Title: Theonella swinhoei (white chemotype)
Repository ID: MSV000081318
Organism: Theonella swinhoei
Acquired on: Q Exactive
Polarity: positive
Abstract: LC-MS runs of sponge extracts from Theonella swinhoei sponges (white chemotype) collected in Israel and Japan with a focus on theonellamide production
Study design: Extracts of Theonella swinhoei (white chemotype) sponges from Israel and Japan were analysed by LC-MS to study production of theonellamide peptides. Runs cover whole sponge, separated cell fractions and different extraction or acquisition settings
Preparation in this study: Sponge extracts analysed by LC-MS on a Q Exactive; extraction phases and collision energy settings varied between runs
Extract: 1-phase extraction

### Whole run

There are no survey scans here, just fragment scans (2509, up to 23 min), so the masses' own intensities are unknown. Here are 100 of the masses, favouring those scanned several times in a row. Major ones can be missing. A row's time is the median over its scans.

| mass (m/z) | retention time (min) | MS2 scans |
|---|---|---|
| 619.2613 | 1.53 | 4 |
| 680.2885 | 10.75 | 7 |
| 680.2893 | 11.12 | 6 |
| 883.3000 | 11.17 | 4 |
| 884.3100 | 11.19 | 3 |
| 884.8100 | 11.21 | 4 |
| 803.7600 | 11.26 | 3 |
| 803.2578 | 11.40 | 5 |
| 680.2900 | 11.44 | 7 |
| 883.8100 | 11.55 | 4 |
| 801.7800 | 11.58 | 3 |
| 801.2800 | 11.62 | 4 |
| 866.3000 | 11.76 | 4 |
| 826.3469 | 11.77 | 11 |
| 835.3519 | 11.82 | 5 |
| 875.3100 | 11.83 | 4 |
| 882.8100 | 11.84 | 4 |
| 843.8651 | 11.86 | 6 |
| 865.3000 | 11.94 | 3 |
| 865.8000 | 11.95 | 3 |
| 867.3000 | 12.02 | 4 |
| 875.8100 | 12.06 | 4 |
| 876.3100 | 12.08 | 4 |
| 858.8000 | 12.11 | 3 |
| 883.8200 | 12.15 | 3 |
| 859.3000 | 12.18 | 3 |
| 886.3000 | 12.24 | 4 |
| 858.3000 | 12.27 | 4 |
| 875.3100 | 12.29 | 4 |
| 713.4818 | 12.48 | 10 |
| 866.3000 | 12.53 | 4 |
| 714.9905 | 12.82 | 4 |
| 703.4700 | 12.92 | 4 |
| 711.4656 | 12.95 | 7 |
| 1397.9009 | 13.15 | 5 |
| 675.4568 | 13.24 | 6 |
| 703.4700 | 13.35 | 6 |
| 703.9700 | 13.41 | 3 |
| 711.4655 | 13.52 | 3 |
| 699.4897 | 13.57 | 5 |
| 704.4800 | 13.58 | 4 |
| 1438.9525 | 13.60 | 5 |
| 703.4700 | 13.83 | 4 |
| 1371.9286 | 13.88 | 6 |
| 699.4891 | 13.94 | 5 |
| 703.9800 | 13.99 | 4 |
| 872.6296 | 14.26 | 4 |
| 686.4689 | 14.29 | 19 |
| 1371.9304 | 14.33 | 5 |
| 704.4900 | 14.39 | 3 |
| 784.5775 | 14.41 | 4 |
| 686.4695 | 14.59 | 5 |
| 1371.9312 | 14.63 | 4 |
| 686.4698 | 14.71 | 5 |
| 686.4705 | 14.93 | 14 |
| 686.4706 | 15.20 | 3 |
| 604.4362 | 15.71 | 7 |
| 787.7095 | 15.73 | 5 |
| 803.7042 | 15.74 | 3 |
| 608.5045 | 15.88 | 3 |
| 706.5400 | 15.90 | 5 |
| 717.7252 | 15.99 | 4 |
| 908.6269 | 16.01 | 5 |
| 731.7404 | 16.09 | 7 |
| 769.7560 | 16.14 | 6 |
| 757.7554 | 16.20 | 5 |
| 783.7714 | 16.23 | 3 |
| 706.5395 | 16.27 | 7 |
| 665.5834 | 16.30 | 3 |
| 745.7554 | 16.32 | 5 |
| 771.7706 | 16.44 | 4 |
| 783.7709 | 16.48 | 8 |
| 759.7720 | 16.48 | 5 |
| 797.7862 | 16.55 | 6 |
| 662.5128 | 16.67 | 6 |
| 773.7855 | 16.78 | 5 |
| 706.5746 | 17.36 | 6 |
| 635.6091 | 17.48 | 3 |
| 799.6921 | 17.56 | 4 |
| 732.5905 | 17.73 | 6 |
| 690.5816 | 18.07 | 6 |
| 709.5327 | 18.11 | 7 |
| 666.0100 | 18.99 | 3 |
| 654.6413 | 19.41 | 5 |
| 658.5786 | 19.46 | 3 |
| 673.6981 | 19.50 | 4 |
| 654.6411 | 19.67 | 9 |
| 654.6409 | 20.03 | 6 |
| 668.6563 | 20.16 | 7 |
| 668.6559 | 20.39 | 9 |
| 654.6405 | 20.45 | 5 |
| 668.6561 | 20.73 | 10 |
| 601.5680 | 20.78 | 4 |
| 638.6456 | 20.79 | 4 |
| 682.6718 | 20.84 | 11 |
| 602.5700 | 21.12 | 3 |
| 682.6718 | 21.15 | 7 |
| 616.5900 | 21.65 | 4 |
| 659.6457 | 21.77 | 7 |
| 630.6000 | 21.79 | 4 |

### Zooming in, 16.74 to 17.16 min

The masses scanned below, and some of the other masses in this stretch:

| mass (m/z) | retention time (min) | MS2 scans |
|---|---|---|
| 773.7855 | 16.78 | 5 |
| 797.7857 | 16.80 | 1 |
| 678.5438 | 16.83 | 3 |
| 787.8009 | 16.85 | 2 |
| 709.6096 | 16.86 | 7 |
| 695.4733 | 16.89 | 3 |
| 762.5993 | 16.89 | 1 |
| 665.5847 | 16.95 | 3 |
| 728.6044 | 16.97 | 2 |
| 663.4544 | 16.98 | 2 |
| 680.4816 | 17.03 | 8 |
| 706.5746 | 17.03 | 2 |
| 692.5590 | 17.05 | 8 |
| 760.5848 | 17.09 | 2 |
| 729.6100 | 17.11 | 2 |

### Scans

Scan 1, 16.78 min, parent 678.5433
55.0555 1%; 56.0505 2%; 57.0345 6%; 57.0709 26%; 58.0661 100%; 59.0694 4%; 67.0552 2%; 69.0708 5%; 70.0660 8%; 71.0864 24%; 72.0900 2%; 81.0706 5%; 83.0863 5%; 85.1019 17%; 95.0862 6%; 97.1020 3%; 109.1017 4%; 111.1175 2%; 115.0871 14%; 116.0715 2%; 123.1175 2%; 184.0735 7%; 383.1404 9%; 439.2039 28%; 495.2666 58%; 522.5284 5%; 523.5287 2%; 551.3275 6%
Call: Fragments with one fitting formula: 115.0871 C5H11N2O+, 95.0862 C7H11+, 85.1019 C6H13+, 81.0706 C6H9+, 71.0864 C5H11+, 70.0660 C4H8N+, 58.0661 C3H8N+. Formula: undetermined. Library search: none.

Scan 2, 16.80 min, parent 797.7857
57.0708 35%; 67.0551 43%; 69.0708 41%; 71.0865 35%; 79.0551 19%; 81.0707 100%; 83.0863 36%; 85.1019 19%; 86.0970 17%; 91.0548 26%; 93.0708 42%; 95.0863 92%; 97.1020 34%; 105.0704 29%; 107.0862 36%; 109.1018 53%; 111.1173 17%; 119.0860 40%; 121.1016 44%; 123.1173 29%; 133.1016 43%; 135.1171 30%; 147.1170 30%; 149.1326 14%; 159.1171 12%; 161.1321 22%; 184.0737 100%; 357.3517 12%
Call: Fragments with one fitting formula: 159.1171 C12H15+, 149.1326 C11H17+, 147.1170 C11H15+, 133.1016 C10H13+, 123.1173 C9H15+, 119.0860 C9H11+, 111.1173 C8H15+, 109.1018 C8H13+, 107.0862 C8H11+, 105.0704 C8H9+, 97.1020 C7H13+, 95.0863 C7H11+, 93.0708 C7H9+, 91.0548 C7H7+, 86.0970 C5H12N+, 85.1019 C6H13+, 83.0863 C6H11+, 81.0707 C6H9+, 79.0551 C6H7+, 71.0865 C5H11+, 69.0708 C5H9+, 67.0551 C5H7+, 57.0708 C4H9+. Formula: undetermined. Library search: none.

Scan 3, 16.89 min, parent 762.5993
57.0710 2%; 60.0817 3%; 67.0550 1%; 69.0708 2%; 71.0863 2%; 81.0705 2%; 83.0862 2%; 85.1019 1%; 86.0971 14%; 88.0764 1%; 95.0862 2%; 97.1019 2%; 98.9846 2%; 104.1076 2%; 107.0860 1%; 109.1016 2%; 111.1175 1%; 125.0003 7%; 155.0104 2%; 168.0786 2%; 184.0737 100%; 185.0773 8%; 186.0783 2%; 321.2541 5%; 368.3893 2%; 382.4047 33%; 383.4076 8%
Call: PC 34:0, C42H84NO8P, [M+H]+; phosphatidylcholine by its class-specific fragments. Only the total of carbons and double bonds is known.
Peaks:
86.0971: C5H12N+
125.0003: C2H6O4P+
184.0737: C5H15NO4P+
382.4047: C25H52NO+

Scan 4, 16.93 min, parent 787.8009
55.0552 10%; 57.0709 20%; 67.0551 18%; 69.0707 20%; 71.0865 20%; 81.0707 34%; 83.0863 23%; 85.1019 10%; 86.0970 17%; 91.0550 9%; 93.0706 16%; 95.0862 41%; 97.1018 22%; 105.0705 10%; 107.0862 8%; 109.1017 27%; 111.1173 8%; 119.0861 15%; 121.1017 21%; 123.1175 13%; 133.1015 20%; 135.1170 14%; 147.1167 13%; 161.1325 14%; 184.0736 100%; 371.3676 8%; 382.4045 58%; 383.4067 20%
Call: Fragments with one fitting formula: 161.1325 C12H17+, 133.1015 C10H13+, 123.1175 C9H15+, 119.0861 C9H11+, 111.1173 C8H15+, 109.1017 C8H13+, 107.0862 C8H11+, 105.0705 C8H9+, 97.1018 C7H13+, 95.0862 C7H11+, 93.0706 C7H9+, 91.0550 C7H7+, 86.0970 C5H12N+, 85.1019 C6H13+, 83.0863 C6H11+, 81.0707 C6H9+, 71.0865 C5H11+, 69.0707 C5H9+, 67.0551 C5H7+. Formula: undetermined. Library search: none.

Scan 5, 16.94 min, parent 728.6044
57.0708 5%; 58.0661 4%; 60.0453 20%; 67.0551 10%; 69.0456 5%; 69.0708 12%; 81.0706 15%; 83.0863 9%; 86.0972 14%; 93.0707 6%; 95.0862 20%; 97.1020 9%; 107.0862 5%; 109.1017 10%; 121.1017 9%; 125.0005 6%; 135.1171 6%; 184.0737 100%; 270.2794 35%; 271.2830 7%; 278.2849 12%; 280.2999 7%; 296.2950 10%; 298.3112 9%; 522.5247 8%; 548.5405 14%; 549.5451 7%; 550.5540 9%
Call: Fragments with one fitting formula: 109.1017 C8H13+, 107.0862 C8H11+, 97.1020 C7H13+, 95.0862 C7H11+, 93.0707 C7H9+, 86.0972 C5H12N+, 83.0863 C6H11+, 81.0706 C6H9+, 69.0708 C5H9+, 67.0551 C5H7+, 60.0453 C2H6NO+, 57.0708 C4H9+. Formula: undetermined. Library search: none.

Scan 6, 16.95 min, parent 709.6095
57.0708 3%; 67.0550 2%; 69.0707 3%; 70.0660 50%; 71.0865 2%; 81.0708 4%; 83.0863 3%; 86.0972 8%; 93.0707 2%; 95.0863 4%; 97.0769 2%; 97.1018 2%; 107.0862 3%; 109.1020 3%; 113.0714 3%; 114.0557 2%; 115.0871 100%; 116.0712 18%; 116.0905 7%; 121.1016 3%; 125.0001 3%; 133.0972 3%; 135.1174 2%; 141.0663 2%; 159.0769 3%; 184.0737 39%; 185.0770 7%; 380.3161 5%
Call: Fragments with one fitting formula: 116.0712 C5H10NO2+, 115.0871 C5H11N2O+, 86.0972 C5H12N+, 70.0660 C4H8N+. Formula: undetermined. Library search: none.

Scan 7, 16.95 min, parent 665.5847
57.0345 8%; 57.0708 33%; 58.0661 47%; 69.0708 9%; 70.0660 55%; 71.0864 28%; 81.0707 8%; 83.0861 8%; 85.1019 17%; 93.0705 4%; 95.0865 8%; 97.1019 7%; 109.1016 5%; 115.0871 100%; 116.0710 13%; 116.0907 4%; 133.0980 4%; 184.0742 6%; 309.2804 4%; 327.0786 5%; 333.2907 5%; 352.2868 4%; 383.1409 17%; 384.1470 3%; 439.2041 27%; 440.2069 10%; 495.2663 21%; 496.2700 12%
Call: Likely formula C40H76N2O5 ([M+H]+, ion C40H77N2O5+). Class: Carboxylic acids and derivatives.
Peaks:
57.0345: C3H5O+
57.0708: C4H9+
58.0661: C3H8N+
69.0708: C5H9+
70.0660: C4H8N+
71.0864: C5H11+
81.0707: C6H9+
83.0861: C6H11+
85.1019: C6H13+
93.0705: C7H9+
95.0865: C7H11+
97.1019: C7H13+
109.1016: C8H13+
115.0871: C5H11N2O+
116.0710: C5H10NO2+
309.2804: C20H37O2+
333.2907: C21H37N2O+
352.2868: C21H38NO3+
Possible structures for C40H76N2O5 [M+H]+ (probability):
CCCCCCCCCC=CCCCCCCCC(=O)OC(CCCCCCCC)CCCCCCC(=O)NC(CCCN)C(=O)O, p=0.08
CCCCCCCCCCCCCC(CC(=O)NC(CCCN)C(=O)O)OC(=O)CCCCCCCCCC1CC1CCCCCC, p=0.05
other, p=0.87

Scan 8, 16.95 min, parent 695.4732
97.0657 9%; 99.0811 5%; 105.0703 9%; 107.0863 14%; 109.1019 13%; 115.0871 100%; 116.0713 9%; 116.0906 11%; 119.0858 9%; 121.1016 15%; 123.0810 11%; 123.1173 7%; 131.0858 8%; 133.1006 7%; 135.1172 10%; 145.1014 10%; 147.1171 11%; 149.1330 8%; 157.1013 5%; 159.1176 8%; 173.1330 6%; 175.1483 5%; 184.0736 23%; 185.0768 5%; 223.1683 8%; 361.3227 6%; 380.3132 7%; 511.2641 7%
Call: Fragments with one fitting formula: 173.1330 C13H17+, 159.1176 C12H15+, 157.1013 C12H13+, 149.1330 C11H17+, 147.1171 C11H15+, 145.1014 C11H13+, 131.0858 C10H11+, 123.1173 C9H15+, 123.0810 C8H11O+, 119.0858 C9H11+, 116.0713 C5H10NO2+, 115.0871 C5H11N2O+, 109.1019 C8H13+, 107.0863 C8H11+, 105.0703 C8H9+, 99.0811 C6H11O+, 97.0657 C6H9O+. Formula: undetermined. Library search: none.

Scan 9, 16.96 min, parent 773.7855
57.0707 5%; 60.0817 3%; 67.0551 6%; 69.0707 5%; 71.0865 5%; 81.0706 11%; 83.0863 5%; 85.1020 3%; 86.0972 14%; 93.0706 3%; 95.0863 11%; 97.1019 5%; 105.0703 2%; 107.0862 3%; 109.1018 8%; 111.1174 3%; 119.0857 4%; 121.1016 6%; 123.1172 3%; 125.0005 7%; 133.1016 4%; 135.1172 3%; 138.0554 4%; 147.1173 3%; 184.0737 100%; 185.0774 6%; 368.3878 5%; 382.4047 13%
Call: Fragments with one fitting formula: 109.1018 C8H13+, 97.1019 C7H13+, 95.0863 C7H11+, 86.0972 C5H12N+, 83.0863 C6H11+, 81.0706 C6H9+, 71.0865 C5H11+, 69.0707 C5H9+, 67.0551 C5H7+. Formula: undetermined. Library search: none.

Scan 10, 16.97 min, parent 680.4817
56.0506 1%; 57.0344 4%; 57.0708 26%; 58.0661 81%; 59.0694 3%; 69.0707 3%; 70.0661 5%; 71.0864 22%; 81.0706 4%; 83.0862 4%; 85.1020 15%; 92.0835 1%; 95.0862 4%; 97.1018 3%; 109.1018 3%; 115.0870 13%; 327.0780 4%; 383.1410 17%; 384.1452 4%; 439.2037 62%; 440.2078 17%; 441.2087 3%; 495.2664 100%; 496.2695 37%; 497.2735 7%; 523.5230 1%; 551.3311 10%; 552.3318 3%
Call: Fragments with one fitting formula: 115.0870 C5H11N2O+, 85.1020 C6H13+, 71.0864 C5H11+, 70.0661 C4H8N+, 58.0661 C3H8N+. Tentative formulas, best first: C42H67NO4P+, score 0.12. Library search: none.

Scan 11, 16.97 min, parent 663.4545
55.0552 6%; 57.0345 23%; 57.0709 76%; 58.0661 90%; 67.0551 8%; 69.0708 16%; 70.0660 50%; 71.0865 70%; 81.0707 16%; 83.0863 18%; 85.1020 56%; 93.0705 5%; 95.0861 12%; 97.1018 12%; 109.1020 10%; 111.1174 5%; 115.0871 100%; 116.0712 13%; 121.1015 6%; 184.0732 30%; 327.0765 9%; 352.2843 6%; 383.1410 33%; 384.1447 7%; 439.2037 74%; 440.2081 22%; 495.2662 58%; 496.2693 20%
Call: Fragments with one fitting formula: 116.0712 C5H10NO2+, 115.0871 C5H11N2O+, 111.1174 C8H15+, 109.1020 C8H13+, 97.1018 C7H13+, 95.0861 C7H11+, 93.0705 C7H9+, 85.1020 C6H13+, 83.0863 C6H11+, 81.0707 C6H9+, 71.0865 C5H11+, 70.0660 C4H8N+, 69.0708 C5H9+, 67.0551 C5H7+, 55.0552 C4H7+. Formula: undetermined. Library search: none.

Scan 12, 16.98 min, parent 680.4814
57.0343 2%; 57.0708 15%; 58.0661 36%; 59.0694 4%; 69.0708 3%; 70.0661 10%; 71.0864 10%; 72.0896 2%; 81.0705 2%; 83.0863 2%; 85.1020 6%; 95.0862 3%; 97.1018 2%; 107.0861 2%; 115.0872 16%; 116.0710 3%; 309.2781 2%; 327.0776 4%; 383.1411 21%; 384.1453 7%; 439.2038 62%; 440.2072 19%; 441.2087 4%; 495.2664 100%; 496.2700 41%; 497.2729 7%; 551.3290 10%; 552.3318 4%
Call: Fragments with one fitting formula: 115.0872 C5H11N2O+, 85.1020 C6H13+, 71.0864 C5H11+, 70.0661 C4H8N+, 58.0661 C3H8N+. Formula: undetermined. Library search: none.

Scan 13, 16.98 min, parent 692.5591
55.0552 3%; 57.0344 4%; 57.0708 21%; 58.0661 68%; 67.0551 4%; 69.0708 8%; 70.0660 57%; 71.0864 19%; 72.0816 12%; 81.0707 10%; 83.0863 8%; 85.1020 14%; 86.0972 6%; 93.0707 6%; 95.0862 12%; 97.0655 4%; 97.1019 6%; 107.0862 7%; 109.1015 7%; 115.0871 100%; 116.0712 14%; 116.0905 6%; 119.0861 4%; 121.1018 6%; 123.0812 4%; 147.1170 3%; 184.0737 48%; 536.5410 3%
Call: The ion is C38H79NO7P+. Class: Glycerophospholipids. A better scan would help confirm this.
Peaks:
57.0708: C4H9+
58.0661: C3H8N+
69.0708: C5H9+
70.0660: C4H8N+
71.0864: C5H11+
72.0816: C4H10N+
81.0707: C6H9+
83.0863: C6H11+
85.1020: C6H13+
86.0972: C5H12N+
93.0707: C7H9+
95.0862: C7H11+
97.0655: C6H9O+
97.1019: C7H13+
107.0862: C8H11+
109.1015: C8H13+
116.0712: C5H10NO2+
123.0812: C8H11O+
184.0737: C5H15NO4P+

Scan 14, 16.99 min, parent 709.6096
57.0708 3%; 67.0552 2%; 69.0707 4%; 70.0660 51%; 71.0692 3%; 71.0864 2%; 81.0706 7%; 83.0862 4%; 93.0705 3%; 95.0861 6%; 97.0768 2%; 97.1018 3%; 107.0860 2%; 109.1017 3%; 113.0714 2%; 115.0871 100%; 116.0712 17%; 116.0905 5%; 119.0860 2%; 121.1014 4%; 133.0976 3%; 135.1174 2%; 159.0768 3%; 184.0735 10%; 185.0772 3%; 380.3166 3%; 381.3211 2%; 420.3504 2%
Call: Best ion formula, uncertain: C42H81N2O6+.
Peaks:
69.0707: C5H9+
70.0660: C4H8N+
81.0706: C6H9+
95.0861: C7H11+
115.0871: C5H11N2O+
116.0712: C5H10NO2+
Possible structures for C42H80N2O6 [M+H]+ (probability):
CCCCCCCCCCCCCCCC(CC(=O)NC(CCCN)C(=O)O)OC(=O)CC(O)CCCCCCCC1CC1CCCCCC, p=0.14
other, p=0.86

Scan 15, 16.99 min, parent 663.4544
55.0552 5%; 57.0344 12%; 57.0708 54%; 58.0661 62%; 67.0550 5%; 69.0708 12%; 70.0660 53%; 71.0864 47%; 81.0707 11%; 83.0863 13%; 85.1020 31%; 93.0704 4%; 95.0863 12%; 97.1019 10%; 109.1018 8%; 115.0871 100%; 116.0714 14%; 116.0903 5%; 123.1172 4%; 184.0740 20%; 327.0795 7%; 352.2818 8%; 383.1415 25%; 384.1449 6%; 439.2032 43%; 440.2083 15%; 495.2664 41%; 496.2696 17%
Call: Fragments with one fitting formula: 116.0714 C5H10NO2+, 115.0871 C5H11N2O+, 109.1018 C8H13+, 97.1019 C7H13+, 95.0863 C7H11+, 85.1020 C6H13+, 83.0863 C6H11+, 81.0707 C6H9+, 71.0864 C5H11+, 70.0660 C4H8N+, 69.0708 C5H9+, 67.0550 C5H7+, 58.0661 C3H8N+. Formula: undetermined. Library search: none.

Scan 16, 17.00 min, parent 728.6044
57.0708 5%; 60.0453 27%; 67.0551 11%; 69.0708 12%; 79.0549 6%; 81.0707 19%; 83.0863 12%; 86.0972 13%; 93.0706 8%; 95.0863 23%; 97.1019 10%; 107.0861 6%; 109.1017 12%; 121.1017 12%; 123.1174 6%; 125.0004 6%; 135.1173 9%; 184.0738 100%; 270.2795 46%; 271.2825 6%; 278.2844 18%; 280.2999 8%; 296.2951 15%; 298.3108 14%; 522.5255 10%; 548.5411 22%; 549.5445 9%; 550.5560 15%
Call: Fragments with one fitting formula: 123.1174 C9H15+, 109.1017 C8H13+, 107.0861 C8H11+, 97.1019 C7H13+, 95.0863 C7H11+, 93.0706 C7H9+, 86.0972 C5H12N+, 83.0863 C6H11+, 81.0707 C6H9+, 79.0549 C6H7+, 69.0708 C5H9+, 67.0551 C5H7+, 60.0453 C2H6NO+, 57.0708 C4H9+. Formula: undetermined. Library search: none.

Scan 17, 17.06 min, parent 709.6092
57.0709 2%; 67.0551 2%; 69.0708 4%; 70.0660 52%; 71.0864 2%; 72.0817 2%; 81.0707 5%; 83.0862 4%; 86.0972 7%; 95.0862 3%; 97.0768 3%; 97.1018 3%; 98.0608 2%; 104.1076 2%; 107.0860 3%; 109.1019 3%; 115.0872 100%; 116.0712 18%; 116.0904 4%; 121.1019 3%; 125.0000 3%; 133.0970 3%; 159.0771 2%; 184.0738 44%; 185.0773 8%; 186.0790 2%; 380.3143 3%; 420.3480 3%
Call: Fragments with one fitting formula: 116.0712 C5H10NO2+, 115.0872 C5H11N2O+, 86.0972 C5H12N+, 70.0660 C4H8N+. Formula: undetermined. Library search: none.

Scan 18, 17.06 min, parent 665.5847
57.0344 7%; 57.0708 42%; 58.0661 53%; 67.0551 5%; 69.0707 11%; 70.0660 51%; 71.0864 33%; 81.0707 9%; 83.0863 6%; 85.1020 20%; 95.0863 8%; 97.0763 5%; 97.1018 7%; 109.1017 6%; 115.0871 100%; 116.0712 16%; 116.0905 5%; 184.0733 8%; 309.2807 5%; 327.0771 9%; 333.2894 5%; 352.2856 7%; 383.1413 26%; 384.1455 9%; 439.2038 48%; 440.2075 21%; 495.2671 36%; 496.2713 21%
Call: Likely formula C40H76N2O5 ([M+H]+, ion C40H77N2O5+). Class: Carboxylic acids and derivatives.
Peaks:
57.0344: C3H5O+
57.0708: C4H9+
58.0661: C3H8N+
67.0551: C5H7+
69.0707: C5H9+
70.0660: C4H8N+
71.0864: C5H11+
81.0707: C6H9+
83.0863: C6H11+
85.1020: C6H13+
95.0863: C7H11+
97.0763: C5H9N2+
97.1018: C7H13+
109.1017: C8H13+
115.0871: C5H11N2O+
116.0712: C5H10NO2+
309.2807: C20H37O2+
352.2856: C21H38NO3+
Possible structures for C40H76N2O5 [M+H]+ (probability):
CCCCCCCCCC=CCCCCCCCC(=O)OC(CCCCCCCC)CCCCCCC(=O)NC(CCCN)C(=O)O, p=0.08
CCCCCCCCCCCCCC(CC(=O)NC(CCCN)C(=O)O)OC(=O)CCCCCCCCCC1CC1CCCCCC, p=0.05
other, p=0.87

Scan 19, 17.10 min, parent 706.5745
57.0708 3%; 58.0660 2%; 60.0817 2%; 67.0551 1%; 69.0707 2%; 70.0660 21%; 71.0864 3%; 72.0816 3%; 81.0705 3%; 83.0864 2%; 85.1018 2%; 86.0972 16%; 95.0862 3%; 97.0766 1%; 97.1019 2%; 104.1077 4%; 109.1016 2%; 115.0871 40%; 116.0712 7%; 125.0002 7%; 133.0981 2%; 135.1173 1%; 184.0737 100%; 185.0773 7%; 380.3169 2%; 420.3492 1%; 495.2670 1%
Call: [M+H]+ of PC O-31:0, C39H80NO7P (rule-based lipid annotation).
Peaks:
70.0660: C4H8N+
86.0972: C5H12N+
104.1077: C5H14NO+
116.0712: C5H10NO2+
125.0002: C2H6O4P+
184.0737: C5H15NO4P+

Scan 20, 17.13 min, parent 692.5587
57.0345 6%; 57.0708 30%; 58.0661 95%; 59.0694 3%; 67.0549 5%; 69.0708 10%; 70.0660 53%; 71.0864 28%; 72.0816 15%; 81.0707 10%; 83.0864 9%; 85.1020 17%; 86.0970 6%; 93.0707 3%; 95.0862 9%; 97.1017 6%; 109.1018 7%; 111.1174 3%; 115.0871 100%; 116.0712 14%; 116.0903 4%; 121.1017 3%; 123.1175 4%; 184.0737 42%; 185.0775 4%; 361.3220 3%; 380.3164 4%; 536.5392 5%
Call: The ion is C38H79NO7P+. Class: Glycerophospholipids. A better scan would help confirm this.
Peaks:
57.0345: C3H5O+
57.0708: C4H9+
58.0661: C3H8N+
67.0549: C5H7+
69.0708: C5H9+
70.0660: C4H8N+
71.0864: C5H11+
72.0816: C4H10N+
81.0707: C6H9+
83.0864: C6H11+
85.1020: C6H13+
86.0970: C5H12N+
95.0862: C7H11+
97.1017: C7H13+
109.1018: C8H13+
116.0712: C5H10NO2+
123.1175: C9H15+
184.0737: C5H15NO4P+
380.3164: C23H42NO3+

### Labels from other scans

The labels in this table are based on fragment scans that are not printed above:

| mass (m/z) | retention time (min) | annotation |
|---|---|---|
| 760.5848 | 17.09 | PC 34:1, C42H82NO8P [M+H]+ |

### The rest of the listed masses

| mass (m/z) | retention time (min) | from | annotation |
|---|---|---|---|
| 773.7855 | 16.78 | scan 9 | not assigned |
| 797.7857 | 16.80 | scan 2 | not assigned |
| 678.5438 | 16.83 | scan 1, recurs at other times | not assigned (perhaps background, or a peak's tail) |
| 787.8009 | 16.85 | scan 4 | not assigned |
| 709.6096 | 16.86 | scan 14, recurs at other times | tentatively C42H81N2O6+ (perhaps background, or a peak's tail) |
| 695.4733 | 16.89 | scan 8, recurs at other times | not assigned (perhaps background, or a peak's tail) |
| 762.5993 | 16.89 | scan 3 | PC 34:0, C42H84NO8P [M+H]+ |
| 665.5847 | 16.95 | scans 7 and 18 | probably C40H76N2O5 [M+H]+ |
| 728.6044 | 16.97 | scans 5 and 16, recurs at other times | not assigned (perhaps background, or a peak's tail) |
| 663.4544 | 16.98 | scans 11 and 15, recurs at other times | not assigned (perhaps background, or a peak's tail) |
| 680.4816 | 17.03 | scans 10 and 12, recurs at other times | not assigned (perhaps background, or a peak's tail) |
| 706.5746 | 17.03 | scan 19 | PC O-31:0, C39H80NO7P [M+H]+ |
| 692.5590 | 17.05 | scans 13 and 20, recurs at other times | probably C38H79NO7P+ (perhaps background, or a peak's tail) |
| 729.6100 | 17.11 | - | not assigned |